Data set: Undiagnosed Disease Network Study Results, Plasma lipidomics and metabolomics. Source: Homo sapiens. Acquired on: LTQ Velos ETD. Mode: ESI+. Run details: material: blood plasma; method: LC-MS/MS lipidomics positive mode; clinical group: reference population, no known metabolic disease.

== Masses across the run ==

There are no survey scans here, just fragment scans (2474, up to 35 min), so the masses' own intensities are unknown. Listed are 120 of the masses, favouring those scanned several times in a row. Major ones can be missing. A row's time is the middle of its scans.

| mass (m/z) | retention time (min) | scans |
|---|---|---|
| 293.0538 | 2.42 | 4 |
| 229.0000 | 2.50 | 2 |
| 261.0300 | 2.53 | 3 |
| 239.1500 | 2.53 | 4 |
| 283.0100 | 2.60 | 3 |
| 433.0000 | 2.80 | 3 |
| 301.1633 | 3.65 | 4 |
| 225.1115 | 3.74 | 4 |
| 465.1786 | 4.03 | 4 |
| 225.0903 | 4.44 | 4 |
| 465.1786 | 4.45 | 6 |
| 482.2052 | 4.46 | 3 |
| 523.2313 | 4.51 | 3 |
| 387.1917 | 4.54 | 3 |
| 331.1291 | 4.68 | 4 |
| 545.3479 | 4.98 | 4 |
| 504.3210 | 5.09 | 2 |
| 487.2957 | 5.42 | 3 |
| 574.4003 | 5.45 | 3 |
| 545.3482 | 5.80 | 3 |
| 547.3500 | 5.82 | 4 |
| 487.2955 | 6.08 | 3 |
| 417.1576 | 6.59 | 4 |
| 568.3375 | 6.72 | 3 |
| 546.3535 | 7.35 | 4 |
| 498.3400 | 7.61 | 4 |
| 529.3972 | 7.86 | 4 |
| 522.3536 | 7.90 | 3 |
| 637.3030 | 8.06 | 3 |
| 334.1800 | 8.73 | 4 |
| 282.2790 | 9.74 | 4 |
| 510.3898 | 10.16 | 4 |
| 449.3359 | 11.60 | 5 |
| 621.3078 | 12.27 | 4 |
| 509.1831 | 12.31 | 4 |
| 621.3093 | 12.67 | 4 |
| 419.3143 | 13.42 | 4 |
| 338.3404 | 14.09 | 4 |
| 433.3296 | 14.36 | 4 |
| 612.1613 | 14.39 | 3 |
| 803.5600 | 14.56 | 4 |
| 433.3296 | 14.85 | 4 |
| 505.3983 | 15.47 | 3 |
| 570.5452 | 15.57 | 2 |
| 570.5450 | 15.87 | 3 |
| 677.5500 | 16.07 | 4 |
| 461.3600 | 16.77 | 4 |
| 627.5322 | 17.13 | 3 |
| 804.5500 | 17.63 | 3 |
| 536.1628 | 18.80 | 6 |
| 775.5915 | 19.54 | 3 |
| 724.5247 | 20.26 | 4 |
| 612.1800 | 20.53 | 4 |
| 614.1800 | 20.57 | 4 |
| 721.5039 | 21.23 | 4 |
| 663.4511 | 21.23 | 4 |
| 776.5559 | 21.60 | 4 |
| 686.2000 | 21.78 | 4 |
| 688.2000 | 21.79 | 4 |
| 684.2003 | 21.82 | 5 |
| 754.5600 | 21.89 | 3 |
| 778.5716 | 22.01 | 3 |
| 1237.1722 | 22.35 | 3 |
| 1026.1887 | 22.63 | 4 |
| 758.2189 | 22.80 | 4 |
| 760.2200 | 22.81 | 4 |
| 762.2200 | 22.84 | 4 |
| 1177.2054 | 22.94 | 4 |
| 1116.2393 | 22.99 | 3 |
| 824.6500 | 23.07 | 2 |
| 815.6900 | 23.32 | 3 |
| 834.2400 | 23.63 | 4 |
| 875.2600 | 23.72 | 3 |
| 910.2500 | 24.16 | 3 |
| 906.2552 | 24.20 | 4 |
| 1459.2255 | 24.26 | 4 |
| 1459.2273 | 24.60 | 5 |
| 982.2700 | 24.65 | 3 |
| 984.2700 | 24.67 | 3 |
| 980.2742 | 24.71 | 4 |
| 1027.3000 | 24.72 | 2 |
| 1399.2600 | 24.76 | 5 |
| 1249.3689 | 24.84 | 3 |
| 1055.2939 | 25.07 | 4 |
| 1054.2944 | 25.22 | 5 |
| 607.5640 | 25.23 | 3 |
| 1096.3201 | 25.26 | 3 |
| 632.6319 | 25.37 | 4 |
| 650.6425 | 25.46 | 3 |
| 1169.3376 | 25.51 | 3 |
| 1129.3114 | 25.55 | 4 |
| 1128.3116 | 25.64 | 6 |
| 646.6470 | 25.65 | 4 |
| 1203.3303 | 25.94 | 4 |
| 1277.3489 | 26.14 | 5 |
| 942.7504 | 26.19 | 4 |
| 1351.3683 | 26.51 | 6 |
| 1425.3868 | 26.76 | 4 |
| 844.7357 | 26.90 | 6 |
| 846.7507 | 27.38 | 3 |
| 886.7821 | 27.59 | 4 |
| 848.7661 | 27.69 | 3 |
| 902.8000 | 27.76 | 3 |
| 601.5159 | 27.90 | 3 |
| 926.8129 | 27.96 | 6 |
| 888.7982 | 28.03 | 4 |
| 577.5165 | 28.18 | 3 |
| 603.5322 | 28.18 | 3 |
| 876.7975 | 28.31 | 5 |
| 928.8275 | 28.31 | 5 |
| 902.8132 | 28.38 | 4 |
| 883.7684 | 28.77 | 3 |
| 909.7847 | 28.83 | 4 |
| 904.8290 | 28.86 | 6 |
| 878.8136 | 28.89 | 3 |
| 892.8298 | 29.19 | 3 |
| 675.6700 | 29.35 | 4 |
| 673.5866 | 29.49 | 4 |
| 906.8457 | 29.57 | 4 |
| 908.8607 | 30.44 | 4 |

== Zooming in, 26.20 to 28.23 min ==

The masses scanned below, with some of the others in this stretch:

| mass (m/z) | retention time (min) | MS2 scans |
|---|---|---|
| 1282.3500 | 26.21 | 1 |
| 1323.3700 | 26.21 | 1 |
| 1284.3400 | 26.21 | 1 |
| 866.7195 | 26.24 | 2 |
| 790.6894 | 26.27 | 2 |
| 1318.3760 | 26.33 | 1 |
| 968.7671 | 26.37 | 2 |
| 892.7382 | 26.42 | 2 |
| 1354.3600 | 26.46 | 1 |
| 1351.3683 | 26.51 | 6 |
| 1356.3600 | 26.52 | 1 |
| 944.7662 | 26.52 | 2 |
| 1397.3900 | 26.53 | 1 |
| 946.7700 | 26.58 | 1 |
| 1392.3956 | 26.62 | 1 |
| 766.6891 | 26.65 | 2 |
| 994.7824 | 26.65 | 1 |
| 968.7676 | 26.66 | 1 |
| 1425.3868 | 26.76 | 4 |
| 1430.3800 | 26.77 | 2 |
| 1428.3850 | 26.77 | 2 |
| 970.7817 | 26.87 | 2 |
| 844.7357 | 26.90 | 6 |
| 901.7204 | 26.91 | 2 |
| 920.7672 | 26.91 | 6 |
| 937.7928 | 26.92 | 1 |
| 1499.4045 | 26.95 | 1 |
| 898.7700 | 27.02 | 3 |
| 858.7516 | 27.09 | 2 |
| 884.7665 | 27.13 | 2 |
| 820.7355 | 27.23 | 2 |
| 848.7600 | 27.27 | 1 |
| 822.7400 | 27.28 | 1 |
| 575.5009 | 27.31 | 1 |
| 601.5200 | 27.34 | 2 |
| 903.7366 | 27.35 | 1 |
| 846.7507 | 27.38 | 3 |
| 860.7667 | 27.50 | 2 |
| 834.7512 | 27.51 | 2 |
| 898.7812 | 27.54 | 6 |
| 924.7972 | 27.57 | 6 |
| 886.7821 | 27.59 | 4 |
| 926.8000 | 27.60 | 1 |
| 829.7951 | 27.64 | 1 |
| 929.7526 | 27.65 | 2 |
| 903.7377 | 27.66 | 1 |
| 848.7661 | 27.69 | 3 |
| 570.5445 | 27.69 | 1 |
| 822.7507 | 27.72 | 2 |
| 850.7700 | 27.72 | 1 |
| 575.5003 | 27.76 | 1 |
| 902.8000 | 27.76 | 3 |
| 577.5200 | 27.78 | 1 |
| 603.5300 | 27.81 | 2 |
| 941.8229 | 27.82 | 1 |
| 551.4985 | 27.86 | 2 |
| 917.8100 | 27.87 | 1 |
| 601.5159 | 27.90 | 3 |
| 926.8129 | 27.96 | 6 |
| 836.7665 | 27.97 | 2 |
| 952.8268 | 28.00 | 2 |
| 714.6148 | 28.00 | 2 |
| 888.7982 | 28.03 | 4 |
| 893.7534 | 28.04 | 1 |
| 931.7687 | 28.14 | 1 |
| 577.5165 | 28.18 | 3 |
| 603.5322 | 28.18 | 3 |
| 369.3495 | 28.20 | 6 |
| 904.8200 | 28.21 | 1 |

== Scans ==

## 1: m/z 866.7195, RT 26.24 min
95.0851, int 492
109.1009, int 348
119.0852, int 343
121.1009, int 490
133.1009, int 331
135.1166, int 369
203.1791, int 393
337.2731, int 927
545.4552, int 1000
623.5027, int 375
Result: triacylglycerol; TG 52:7; C55H92O6; [M+NH4]+. Sum composition; the individual chains are not resolved.
Annotated peaks:
- 623.5027 C41H67O4+
- 545.4552 C35H61O4+
- 337.2731 C21H37O3+
- 203.1791 C15H23+
- 135.1166 C10H15+
- 133.1009 C10H13+
- 121.1009 C9H13+
- 119.0852 C9H11+
- 109.1009 C8H13+
- 95.0851 C7H11+

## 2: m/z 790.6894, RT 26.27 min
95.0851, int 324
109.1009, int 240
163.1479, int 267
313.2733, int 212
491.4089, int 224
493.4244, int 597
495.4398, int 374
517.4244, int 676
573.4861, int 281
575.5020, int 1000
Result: [M+NH4]+ of TG 46:3, C49H88O6 (rule-based lipid annotation).
Annotated peaks:
- 575.5020 C37H67O4+
- 573.4861 C37H65O4+
- 517.4244 C33H57O4+
- 495.4398 C31H59O4+
- 493.4244 C31H57O4+
- 491.4089 C31H55O4+
- 313.2733 C19H37O3+
- 163.1479 C12H19+
- 109.1009 C8H13+
- 95.0851 C7H11+

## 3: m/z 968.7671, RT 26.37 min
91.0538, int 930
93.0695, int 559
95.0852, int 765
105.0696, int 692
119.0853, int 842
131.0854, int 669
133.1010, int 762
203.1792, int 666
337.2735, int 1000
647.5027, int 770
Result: Lipid: TG 60:12 (C63H98O6, [M+NH4]+). Sum composition; the individual chains are not resolved.
Annotated peaks:
- 647.5027 C43H67O4+
- 337.2735 C21H37O3+
- 203.1792 C15H23+
- 133.1010 C10H13+
- 131.0854 C10H11+
- 119.0853 C9H11+
- 105.0696 C8H9+
- 95.0852 C7H11+
- 93.0695 C7H9+
- 91.0538 C7H7+

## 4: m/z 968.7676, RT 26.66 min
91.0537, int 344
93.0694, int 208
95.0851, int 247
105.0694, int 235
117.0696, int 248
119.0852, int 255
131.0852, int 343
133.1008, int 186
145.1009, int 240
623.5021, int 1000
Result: Level 3: TG 60:12 | C63H98O6 | [M+NH4]+.
Annotated peaks:
- 623.5021 C41H67O4+
- 145.1009 C11H13+
- 133.1008 C10H13+
- 131.0852 C10H11+
- 119.0852 C9H11+
- 117.0696 C9H9+
- 105.0694 C8H9+
- 95.0851 C7H11+
- 93.0694 C7H9+
- 91.0537 C7H7+

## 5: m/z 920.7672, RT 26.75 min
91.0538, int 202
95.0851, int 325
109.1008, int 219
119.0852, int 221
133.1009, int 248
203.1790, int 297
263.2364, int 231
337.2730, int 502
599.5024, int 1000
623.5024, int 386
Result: [M+NH4]+ of TG 56:8, C59H98O6 (rule-based lipid annotation).
Annotated peaks:
- 623.5024 C41H67O4+
- 599.5024 C39H67O4+
- 337.2730 C21H37O3+
- 263.2364 C18H31O+
- 203.1790 C15H23+
- 133.1009 C10H13+
- 119.0852 C9H11+
- 109.1008 C8H13+
- 95.0851 C7H11+
- 91.0538 C7H7+

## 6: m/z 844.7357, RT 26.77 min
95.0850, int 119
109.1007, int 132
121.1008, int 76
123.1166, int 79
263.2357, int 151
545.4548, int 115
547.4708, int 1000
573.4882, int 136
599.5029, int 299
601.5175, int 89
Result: triacylglycerol; TG 50:4; C53H94O6; [M+NH4]+.
Annotated peaks:
- 601.5175 C39H69O4+
- 599.5029 C39H67O4+
- 547.4708 C35H63O4+
- 545.4548 C35H61O4+
- 263.2357 C18H31O+
- 123.1166 C9H15+
- 121.1008 C9H13+
- 109.1007 C8H13+
- 95.0850 C7H11+

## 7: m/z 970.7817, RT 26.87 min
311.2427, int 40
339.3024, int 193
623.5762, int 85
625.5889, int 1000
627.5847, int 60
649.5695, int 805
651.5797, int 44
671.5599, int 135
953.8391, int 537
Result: Best ion formula, uncertain: C63H104NO6+.
Annotated peaks:
- 671.5599 C43H75O5+
- 649.5695 C48H73+
- 627.5847 C46H75+
- 625.5889 C43H77O2+
- 623.5762 C43H75O2+
- 339.3024 C25H39+

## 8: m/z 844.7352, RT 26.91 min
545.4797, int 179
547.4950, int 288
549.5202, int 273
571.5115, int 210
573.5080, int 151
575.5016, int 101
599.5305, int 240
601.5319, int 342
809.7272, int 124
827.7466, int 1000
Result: Best ion formula, uncertain: C53H98NO6+.

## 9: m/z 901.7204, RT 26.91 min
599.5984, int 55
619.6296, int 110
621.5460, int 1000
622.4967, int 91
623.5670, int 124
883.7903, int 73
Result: The ion is C57H98NaO6+. This scan alone may not settle the call.

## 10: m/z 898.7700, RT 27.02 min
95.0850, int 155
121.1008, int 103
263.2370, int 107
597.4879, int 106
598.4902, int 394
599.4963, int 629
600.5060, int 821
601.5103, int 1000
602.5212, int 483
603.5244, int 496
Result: Best ion formula, uncertain: C57H102NO6+. What was isolated is the M+2 isotope of that ion.

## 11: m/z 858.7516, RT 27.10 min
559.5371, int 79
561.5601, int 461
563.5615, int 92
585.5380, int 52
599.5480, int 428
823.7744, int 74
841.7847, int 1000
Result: Best ion formula, uncertain: C54H100NO6+. Much of the strong signal is not assigned to this ion.

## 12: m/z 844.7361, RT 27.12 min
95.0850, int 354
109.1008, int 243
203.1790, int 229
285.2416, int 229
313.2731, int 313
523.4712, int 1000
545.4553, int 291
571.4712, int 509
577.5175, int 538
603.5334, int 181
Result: triacylglycerol; TG 50:4; C53H94O6; [M+NH4]+.
Annotated peaks:
- 603.5334 C39H71O4+
- 577.5175 C37H69O4+
- 571.4712 C37H63O4+
- 545.4553 C35H61O4+
- 523.4712 C33H63O4+
- 313.2731 C19H37O3+
- 285.2416 C17H33O3+
- 203.1790 C15H23+
- 109.1008 C8H13+
- 95.0850 C7H11+

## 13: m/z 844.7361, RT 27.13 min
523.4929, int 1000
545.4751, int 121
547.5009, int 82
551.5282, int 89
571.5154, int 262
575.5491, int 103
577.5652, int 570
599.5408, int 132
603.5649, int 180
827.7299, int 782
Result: Best ion formula, uncertain: C53H98NO6+.

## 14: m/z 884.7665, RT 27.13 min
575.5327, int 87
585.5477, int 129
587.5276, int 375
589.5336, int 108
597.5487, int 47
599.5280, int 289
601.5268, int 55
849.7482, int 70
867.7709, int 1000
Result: Best ion formula, uncertain: C56H102NO6+.

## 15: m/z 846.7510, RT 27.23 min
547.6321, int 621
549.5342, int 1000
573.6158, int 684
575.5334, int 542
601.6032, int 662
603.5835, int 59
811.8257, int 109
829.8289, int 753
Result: The ion is C53H100NO6+. This scan alone may not settle the call.

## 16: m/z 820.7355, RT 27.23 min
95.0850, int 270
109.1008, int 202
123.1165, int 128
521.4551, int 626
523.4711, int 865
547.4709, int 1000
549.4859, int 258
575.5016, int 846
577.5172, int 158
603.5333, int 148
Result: triacylglycerol; TG 48:2; C51H94O6; [M+NH4]+.
Annotated peaks:
- 603.5333 C39H71O4+
- 577.5172 C37H69O4+
- 575.5016 C37H67O4+
- 549.4859 C35H65O4+
- 547.4709 C35H63O4+
- 523.4711 C33H63O4+
- 521.4551 C33H61O4+
- 123.1165 C9H15+
- 109.1008 C8H13+
- 95.0850 C7H11+

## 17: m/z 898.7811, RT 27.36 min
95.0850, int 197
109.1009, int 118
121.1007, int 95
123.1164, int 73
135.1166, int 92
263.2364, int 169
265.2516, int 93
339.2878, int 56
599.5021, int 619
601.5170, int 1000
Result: [M+NH4]+ of TG 54:5, C57H100O6 (rule-based lipid annotation).
Annotated peaks:
- 601.5170 C39H69O4+
- 599.5021 C39H67O4+
- 339.2878 C21H39O3+
- 265.2516 C18H33O+
- 263.2364 C18H31O+
- 135.1166 C10H15+
- 123.1164 C9H15+
- 121.1007 C9H13+
- 109.1009 C8H13+
- 95.0850 C7H11+

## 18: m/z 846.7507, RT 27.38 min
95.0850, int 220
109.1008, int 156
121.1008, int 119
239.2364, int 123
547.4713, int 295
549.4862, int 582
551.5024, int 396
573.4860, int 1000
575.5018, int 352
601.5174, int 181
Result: Lipid: TG 50:3 (C53H96O6, [M+NH4]+).
Annotated peaks:
- 601.5174 C39H69O4+
- 575.5018 C37H67O4+
- 573.4860 C37H65O4+
- 551.5024 C35H67O4+
- 549.4862 C35H65O4+
- 547.4713 C35H63O4+
- 239.2364 C16H31O+
- 121.1008 C9H13+
- 109.1008 C8H13+
- 95.0850 C7H11+

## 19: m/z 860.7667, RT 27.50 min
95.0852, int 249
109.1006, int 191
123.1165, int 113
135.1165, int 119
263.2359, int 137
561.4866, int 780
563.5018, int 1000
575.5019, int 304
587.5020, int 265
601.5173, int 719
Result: Level 3: TG 51:3 | C54H98O6 | [M+NH4]+.
Annotated peaks:
- 601.5173 C39H69O4+
- 587.5020 C38H67O4+
- 575.5019 C37H67O4+
- 563.5018 C36H67O4+
- 561.4866 C36H65O4+
- 263.2359 C18H31O+
- 135.1165 C10H15+
- 123.1165 C9H15+
- 109.1006 C8H13+
- 95.0852 C7H11+

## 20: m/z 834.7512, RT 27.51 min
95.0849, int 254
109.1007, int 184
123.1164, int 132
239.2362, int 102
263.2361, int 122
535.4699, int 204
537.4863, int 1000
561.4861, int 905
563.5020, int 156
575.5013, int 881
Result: [M+NH4]+ of TG 49:2, C52H96O6 (rule-based lipid annotation). Sum composition; the individual chains are not resolved.
Annotated peaks:
- 575.5013 C37H67O4+
- 563.5020 C36H67O4+
- 561.4861 C36H65O4+
- 537.4863 C34H65O4+
- 535.4699 C34H63O4+
- 263.2361 C18H31O+
- 239.2362 C16H31O+
- 123.1164 C9H15+
- 109.1007 C8H13+
- 95.0849 C7H11+

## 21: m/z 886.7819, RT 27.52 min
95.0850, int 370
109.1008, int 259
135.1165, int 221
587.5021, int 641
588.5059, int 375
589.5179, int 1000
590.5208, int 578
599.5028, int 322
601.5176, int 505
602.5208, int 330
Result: Lipid: TG 53:4 (C56H100O6, [M+NH4]+). Sum composition; the individual chains are not resolved.
Annotated peaks:
- 601.5176 C39H69O4+
- 599.5028 C39H67O4+
- 589.5179 C38H69O4+
- 587.5021 C38H67O4+
- 135.1165 C10H15+
- 109.1008 C8H13+
- 95.0850 C7H11+

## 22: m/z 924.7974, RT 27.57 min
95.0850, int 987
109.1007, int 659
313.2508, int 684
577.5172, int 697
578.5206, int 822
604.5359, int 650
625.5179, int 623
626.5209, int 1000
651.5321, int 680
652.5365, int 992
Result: [M+NH4]+ of TG 56:6, C59H102O6 (rule-based lipid annotation).
Annotated peaks:
- 651.5321 C43H71O4+
- 625.5179 C41H69O4+
- 577.5172 C37H69O4+
- 313.2508 C22H33O+
- 109.1007 C8H13+
- 95.0850 C7H11+

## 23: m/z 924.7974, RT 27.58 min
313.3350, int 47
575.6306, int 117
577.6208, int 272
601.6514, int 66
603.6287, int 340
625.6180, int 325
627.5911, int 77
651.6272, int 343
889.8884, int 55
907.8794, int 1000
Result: Best ion formula, uncertain: C59H106NO6+. This scan alone may not settle the call.

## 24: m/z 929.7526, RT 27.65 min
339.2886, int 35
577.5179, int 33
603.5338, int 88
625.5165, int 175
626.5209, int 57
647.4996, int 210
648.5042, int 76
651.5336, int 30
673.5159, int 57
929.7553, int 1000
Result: Comes out with scan 22, and the two masses fit one molecule, C59H102O6, as [M+NH4]+ there and [M+Na]+ here. So this ion is probably C59H102NaO6+.
Annotated peaks:
- 929.7553 C59H102NaO6+ precursor
- 673.5159 C43H70NaO4+
- 651.5336 C43H71O4+
- 603.5338 C39H71O4+
- 577.5179 C37H69O4+
- 339.2886 C21H39O3+

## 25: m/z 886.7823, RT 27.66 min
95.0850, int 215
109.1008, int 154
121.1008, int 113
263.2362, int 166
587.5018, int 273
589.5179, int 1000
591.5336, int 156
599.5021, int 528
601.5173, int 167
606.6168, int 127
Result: [M+NH4]+ of TG 53:4, C56H100O6 (rule-based lipid annotation).
Annotated peaks:
- 606.6168 C40H80NO2+
- 601.5173 C39H69O4+
- 599.5021 C39H67O4+
- 591.5336 C38H71O4+
- 589.5179 C38H69O4+
- 587.5018 C38H67O4+
- 263.2362 C18H31O+
- 121.1008 C9H13+
- 109.1008 C8H13+
- 95.0850 C7H11+

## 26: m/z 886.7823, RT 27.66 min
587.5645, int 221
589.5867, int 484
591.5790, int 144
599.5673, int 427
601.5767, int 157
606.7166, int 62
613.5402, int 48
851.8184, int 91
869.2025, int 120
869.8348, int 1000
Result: Best ion formula, uncertain: C56H104NO6+.

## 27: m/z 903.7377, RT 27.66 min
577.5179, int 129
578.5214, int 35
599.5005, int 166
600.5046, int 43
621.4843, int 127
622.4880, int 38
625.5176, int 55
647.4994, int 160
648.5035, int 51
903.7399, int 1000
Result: Ion C57H100NaO6+, likely [M+Na]+ of C57H100O6; structure open. (p = 0.96). Class: Glycerolipids.
Annotated peaks:
- 903.7399 C57H100NaO6+ precursor
- 647.4994 C41H68NaO4+
- 625.5176 C41H69O4+
- 577.5179 C37H69O4+

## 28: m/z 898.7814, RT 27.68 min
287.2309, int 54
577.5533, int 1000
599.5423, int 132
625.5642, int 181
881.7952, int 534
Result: Ion C57H104NO6+, likely [M+NH4]+ of C57H100O6; structure open. (p = 0.70).
Annotated peaks:
- 577.5533 C38H73O3+

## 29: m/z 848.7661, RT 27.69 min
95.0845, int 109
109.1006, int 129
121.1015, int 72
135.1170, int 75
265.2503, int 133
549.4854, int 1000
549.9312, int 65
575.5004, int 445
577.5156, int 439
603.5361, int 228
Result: triacylglycerol; TG 50:2; C53H98O6; [M+NH4]+.
Annotated peaks:
- 577.5156 C37H69O4+
- 575.5004 C37H67O4+
- 549.4854 C35H65O4+
- 135.1170 C10H15+
- 121.1015 C9H13+
- 109.1006 C8H13+
- 95.0845 C7H11+

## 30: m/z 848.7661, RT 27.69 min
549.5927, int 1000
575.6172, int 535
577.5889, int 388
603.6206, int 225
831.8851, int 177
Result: Best ion formula, uncertain: C53H102NO6+.

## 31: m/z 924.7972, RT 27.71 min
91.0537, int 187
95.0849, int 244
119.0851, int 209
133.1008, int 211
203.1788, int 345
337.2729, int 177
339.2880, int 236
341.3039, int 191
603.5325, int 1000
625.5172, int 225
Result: Lipid: TG 56:6 (C59H102O6, [M+NH4]+).
Annotated peaks:
- 625.5172 C41H69O4+
- 603.5325 C39H71O4+
- 341.3039 C21H41O3+
- 339.2880 C21H39O3+
- 337.2729 C21H37O3+
- 203.1788 C15H23+
- 133.1008 C10H13+
- 119.0851 C9H11+
- 95.0849 C7H11+
- 91.0537 C7H7+

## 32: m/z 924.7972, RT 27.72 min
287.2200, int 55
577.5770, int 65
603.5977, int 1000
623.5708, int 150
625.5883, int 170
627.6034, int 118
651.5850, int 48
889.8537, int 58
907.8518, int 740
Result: Best ion formula, uncertain: C59H106NO6+. This scan alone may not settle the call.

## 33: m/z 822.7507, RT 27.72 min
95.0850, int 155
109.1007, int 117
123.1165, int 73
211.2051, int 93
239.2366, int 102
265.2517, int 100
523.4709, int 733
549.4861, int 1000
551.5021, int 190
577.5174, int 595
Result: Lipid: TG 48:1 (C51H96O6, [M+NH4]+). Only the total of carbons and double bonds is known.
Annotated peaks:
- 577.5174 C37H69O4+
- 551.5021 C35H67O4+
- 549.4861 C35H65O4+
- 523.4709 C33H63O4+
- 265.2517 C18H33O+
- 239.2366 C16H31O+
- 211.2051 C14H27O+
- 123.1165 C9H15+
- 109.1007 C8H13+
- 95.0850 C7H11+

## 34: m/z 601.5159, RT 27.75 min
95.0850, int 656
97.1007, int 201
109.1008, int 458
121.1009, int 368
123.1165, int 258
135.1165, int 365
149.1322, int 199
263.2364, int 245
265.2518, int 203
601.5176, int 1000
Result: Best ion formula, uncertain: C39H69O4+. (p = 0.85).
Annotated peaks:
- 601.5176 C39H69O4+ precursor
- 265.2518 C18H33O+
- 263.2364 C18H31O+
- 149.1322 C11H17+
- 135.1165 C10H15+
- 123.1165 C9H15+
- 121.1009 C9H13+
- 109.1008 C8H13+
- 97.1007 C7H13+
- 95.0850 C7H11+

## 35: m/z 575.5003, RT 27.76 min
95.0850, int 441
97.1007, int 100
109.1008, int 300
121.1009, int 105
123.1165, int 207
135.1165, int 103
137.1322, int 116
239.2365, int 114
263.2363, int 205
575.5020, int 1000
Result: The ion is C37H67O4+. (p = 0.99). Class: Glycerolipids.
Annotated peaks:
- 575.5020 C37H67O4+ precursor
- 263.2363 C18H31O+
- 239.2365 C16H31O+
- 137.1322 C10H17+
- 135.1165 C10H15+
- 123.1165 C9H15+
- 121.1009 C9H13+
- 109.1008 C8H13+
- 97.1007 C7H13+
- 95.0850 C7H11+

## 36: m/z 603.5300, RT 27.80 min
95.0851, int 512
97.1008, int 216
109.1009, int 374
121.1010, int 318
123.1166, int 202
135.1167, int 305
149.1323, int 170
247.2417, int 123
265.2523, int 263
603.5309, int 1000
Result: The ion is C39H71O4+. (p = 1.00). Class: Glycerolipids.
Annotated peaks:
- 603.5309 C39H71O4+ precursor
- 265.2523 C18H33O+
- 247.2417 C18H31+
- 149.1323 C11H17+
- 135.1167 C10H15+
- 123.1166 C9H15+
- 121.1010 C9H13+
- 109.1009 C8H13+
- 97.1008 C7H13+
- 95.0851 C7H11+

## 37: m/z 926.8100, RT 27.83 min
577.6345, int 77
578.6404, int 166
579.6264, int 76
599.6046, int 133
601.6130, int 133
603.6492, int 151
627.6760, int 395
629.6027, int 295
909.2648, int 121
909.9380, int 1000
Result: The ion is C59H108NO6+. This scan alone may not settle the call.

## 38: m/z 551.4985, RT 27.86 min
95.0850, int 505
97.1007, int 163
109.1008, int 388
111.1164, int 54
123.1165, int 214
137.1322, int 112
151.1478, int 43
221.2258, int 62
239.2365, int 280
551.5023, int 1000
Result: The ion is C35H67O4+. (p = 1.00). Class: Glycerolipids.
Annotated peaks:
- 551.5023 C35H67O4+ precursor
- 239.2365 C16H31O+
- 221.2258 C16H29+
- 151.1478 C11H19+
- 137.1322 C10H17+
- 123.1165 C9H15+
- 111.1164 C8H15+
- 109.1008 C8H13+
- 97.1007 C7H13+
- 95.0850 C7H11+

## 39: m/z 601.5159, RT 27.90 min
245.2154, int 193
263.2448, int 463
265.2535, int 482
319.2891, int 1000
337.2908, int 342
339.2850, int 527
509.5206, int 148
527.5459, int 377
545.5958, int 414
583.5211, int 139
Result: Best ion formula, uncertain: C39H69O4+.

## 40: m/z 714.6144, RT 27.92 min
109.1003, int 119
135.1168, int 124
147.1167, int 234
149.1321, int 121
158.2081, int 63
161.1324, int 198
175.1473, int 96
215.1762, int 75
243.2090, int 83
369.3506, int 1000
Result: cholesteryl ester; CE 22:6; C49H76O2; [M+NH4]+.
Annotated peaks:
- 369.3506 C27H45+
- 175.1473 C13H19+
- 161.1324 C12H17+
- 149.1321 C11H17+
- 147.1167 C11H15+
- 135.1168 C10H15+
- 109.1003 C8H13+

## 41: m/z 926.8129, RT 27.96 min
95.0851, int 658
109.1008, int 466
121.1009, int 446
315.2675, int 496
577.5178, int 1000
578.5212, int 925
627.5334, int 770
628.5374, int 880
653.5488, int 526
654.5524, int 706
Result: Lipid: TG 56:5 (C59H104O6, [M+NH4]+). Sum composition; the individual chains are not resolved.
Annotated peaks:
- 653.5488 C43H73O4+
- 627.5334 C41H71O4+
- 577.5178 C37H69O4+
- 315.2675 C22H35O+
- 121.1009 C9H13+
- 109.1008 C8H13+
- 95.0851 C7H11+

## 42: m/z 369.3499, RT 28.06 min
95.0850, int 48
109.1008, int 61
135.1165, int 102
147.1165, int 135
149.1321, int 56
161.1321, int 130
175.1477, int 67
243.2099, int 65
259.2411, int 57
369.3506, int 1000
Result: The ion is C27H45+. (p = 1.00). Class: Steroids and steroid derivatives.
Annotated peaks:
- 369.3506 C27H45+ precursor
- 259.2411 C19H31+
- 243.2099 C18H27+
- 175.1477 C13H19+
- 161.1321 C12H17+
- 149.1321 C11H17+
- 147.1165 C11H15+
- 135.1165 C10H15+
- 109.1008 C8H13+
- 95.0850 C7H11+

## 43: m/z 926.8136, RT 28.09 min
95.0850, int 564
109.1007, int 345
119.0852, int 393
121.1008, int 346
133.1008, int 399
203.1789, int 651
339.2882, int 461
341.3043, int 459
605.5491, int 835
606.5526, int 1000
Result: triacylglycerol; TG 56:5; C59H104O6; [M+NH4]+. Sum composition; the individual chains are not resolved.
Annotated peaks:
- 605.5491 C39H73O4+
- 341.3043 C21H41O3+
- 339.2882 C21H39O3+
- 203.1789 C15H23+
- 133.1008 C10H13+
- 121.1008 C9H13+
- 119.0852 C9H11+
- 109.1007 C8H13+
- 95.0850 C7H11+

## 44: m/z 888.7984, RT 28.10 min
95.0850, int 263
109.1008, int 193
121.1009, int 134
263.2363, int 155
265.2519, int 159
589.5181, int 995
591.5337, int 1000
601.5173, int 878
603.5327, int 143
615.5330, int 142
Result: Level 3: TG 53:3 | C56H102O6 | [M+NH4]+.
Annotated peaks:
- 615.5330 C40H71O4+
- 603.5327 C39H71O4+
- 601.5173 C39H69O4+
- 591.5337 C38H71O4+
- 589.5181 C38H69O4+
- 265.2519 C18H33O+
- 263.2363 C18H31O+
- 121.1009 C9H13+
- 109.1008 C8H13+
- 95.0850 C7H11+

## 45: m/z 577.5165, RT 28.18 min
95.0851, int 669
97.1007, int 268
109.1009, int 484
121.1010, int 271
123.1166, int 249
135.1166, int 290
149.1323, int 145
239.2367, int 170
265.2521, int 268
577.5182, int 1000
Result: The ion is C37H69O4+. (p = 1.00). Class: Glycerolipids.
Annotated peaks:
- 577.5182 C37H69O4+ precursor
- 265.2521 C18H33O+
- 239.2367 C16H31O+
- 149.1323 C11H17+
- 135.1166 C10H15+
- 123.1166 C9H15+
- 121.1010 C9H13+
- 109.1009 C8H13+
- 97.1007 C7H13+
- 95.0851 C7H11+

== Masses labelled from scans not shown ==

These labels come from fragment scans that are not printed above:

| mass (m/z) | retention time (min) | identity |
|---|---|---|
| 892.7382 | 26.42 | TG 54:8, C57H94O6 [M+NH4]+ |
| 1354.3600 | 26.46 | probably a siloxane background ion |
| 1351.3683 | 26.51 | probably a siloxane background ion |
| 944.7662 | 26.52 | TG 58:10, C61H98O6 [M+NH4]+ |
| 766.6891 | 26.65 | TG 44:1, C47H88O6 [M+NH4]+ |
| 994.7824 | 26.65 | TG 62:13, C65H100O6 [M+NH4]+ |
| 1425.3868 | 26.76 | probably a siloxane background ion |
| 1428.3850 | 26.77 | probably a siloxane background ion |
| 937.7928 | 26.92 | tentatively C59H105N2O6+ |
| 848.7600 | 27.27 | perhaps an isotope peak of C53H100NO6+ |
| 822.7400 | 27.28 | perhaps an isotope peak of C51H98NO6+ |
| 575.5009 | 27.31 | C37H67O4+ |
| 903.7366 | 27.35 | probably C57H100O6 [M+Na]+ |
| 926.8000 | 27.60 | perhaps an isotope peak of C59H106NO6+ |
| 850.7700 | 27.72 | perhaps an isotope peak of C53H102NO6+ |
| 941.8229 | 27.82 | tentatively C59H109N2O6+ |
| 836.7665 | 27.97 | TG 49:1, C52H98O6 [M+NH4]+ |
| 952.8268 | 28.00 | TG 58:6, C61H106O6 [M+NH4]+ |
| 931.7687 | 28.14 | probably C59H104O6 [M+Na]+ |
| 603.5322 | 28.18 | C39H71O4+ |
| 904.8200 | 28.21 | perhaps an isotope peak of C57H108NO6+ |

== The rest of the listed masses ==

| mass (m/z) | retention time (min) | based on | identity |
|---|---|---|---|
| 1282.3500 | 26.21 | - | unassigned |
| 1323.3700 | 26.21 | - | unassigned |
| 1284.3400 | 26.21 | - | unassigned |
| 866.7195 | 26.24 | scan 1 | TG 52:7, C55H92O6 [M+NH4]+ |
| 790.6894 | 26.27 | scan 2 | TG 46:3, C49H88O6 [M+NH4]+ |
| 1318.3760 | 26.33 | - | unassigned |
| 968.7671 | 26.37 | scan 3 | TG 60:12, C63H98O6 [M+NH4]+ |
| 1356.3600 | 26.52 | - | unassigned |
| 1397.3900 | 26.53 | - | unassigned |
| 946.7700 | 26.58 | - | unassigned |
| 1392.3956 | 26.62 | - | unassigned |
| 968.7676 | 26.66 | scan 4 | TG 60:12, C63H98O6 [M+NH4]+ |
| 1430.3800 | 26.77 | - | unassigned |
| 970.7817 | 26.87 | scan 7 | tentatively C63H104NO6+ |
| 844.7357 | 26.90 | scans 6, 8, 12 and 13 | TG 50:4, C53H94O6 [M+NH4]+ |
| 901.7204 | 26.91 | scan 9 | probably C57H98NaO6+ |
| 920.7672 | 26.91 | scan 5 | TG 56:8, C59H98O6 [M+NH4]+ |
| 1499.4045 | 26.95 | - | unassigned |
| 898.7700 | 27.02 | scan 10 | perhaps an isotope peak of C57H102NO6+ |
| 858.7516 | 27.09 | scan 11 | tentatively C54H100NO6+ (the spectrum may be mixed) |
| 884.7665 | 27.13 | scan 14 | tentatively C56H102NO6+ |
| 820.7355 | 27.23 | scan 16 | TG 48:2, C51H94O6 [M+NH4]+ |
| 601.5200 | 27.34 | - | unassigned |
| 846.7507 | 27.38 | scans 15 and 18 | TG 50:3, C53H96O6 [M+NH4]+ |
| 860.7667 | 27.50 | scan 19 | TG 51:3, C54H98O6 [M+NH4]+ |
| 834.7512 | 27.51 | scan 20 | TG 49:2, C52H96O6 [M+NH4]+ |
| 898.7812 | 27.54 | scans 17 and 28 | TG 54:5, C57H100O6 [M+NH4]+ |
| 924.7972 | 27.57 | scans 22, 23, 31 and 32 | TG 56:6, C59H102O6 [M+NH4]+ |
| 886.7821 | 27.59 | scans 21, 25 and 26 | TG 53:4, C56H100O6 [M+NH4]+ |
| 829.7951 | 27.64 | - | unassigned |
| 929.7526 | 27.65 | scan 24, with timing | probably [M+Na]+ of the molecule that gives 924.7972 (TG 56:6) |
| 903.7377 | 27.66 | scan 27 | probably C57H100O6 [M+Na]+ |
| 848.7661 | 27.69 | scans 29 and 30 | TG 50:2, C53H98O6 [M+NH4]+ |
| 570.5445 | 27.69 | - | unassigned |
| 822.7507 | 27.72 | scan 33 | TG 48:1, C51H96O6 [M+NH4]+ |
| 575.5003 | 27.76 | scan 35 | C37H67O4+ |
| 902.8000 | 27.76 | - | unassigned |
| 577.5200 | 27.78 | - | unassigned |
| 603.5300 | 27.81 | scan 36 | C39H71O4+ |
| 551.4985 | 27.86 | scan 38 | C35H67O4+ |
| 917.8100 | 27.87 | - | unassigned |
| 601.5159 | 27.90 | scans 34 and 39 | tentatively C39H69O4+ |
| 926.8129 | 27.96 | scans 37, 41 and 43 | TG 56:5, C59H104O6 [M+NH4]+ |
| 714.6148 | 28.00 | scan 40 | CE 22:6, C49H76O2 [M+NH4]+ |
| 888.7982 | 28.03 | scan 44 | TG 53:3, C56H102O6 [M+NH4]+ |
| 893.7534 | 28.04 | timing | probably [M+Na]+ of the molecule that gives 888.7982 (TG 53:3) |
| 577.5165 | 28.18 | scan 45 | C37H69O4+ |
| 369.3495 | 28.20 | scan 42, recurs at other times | C27H45+ (perhaps background, or a peak's tail) |

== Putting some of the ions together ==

- At 27.57 min, 2 masses probably come from one molecule, TG 56:6 (C59H102O6): 924.7972 [M+NH4]+ and 929.7526 [M+Na]+.
- At 28.03 min, 2 masses probably come from one molecule, TG 53:3 (C56H102O6): 888.7982 [M+NH4]+ and 893.7534 [M+Na]+.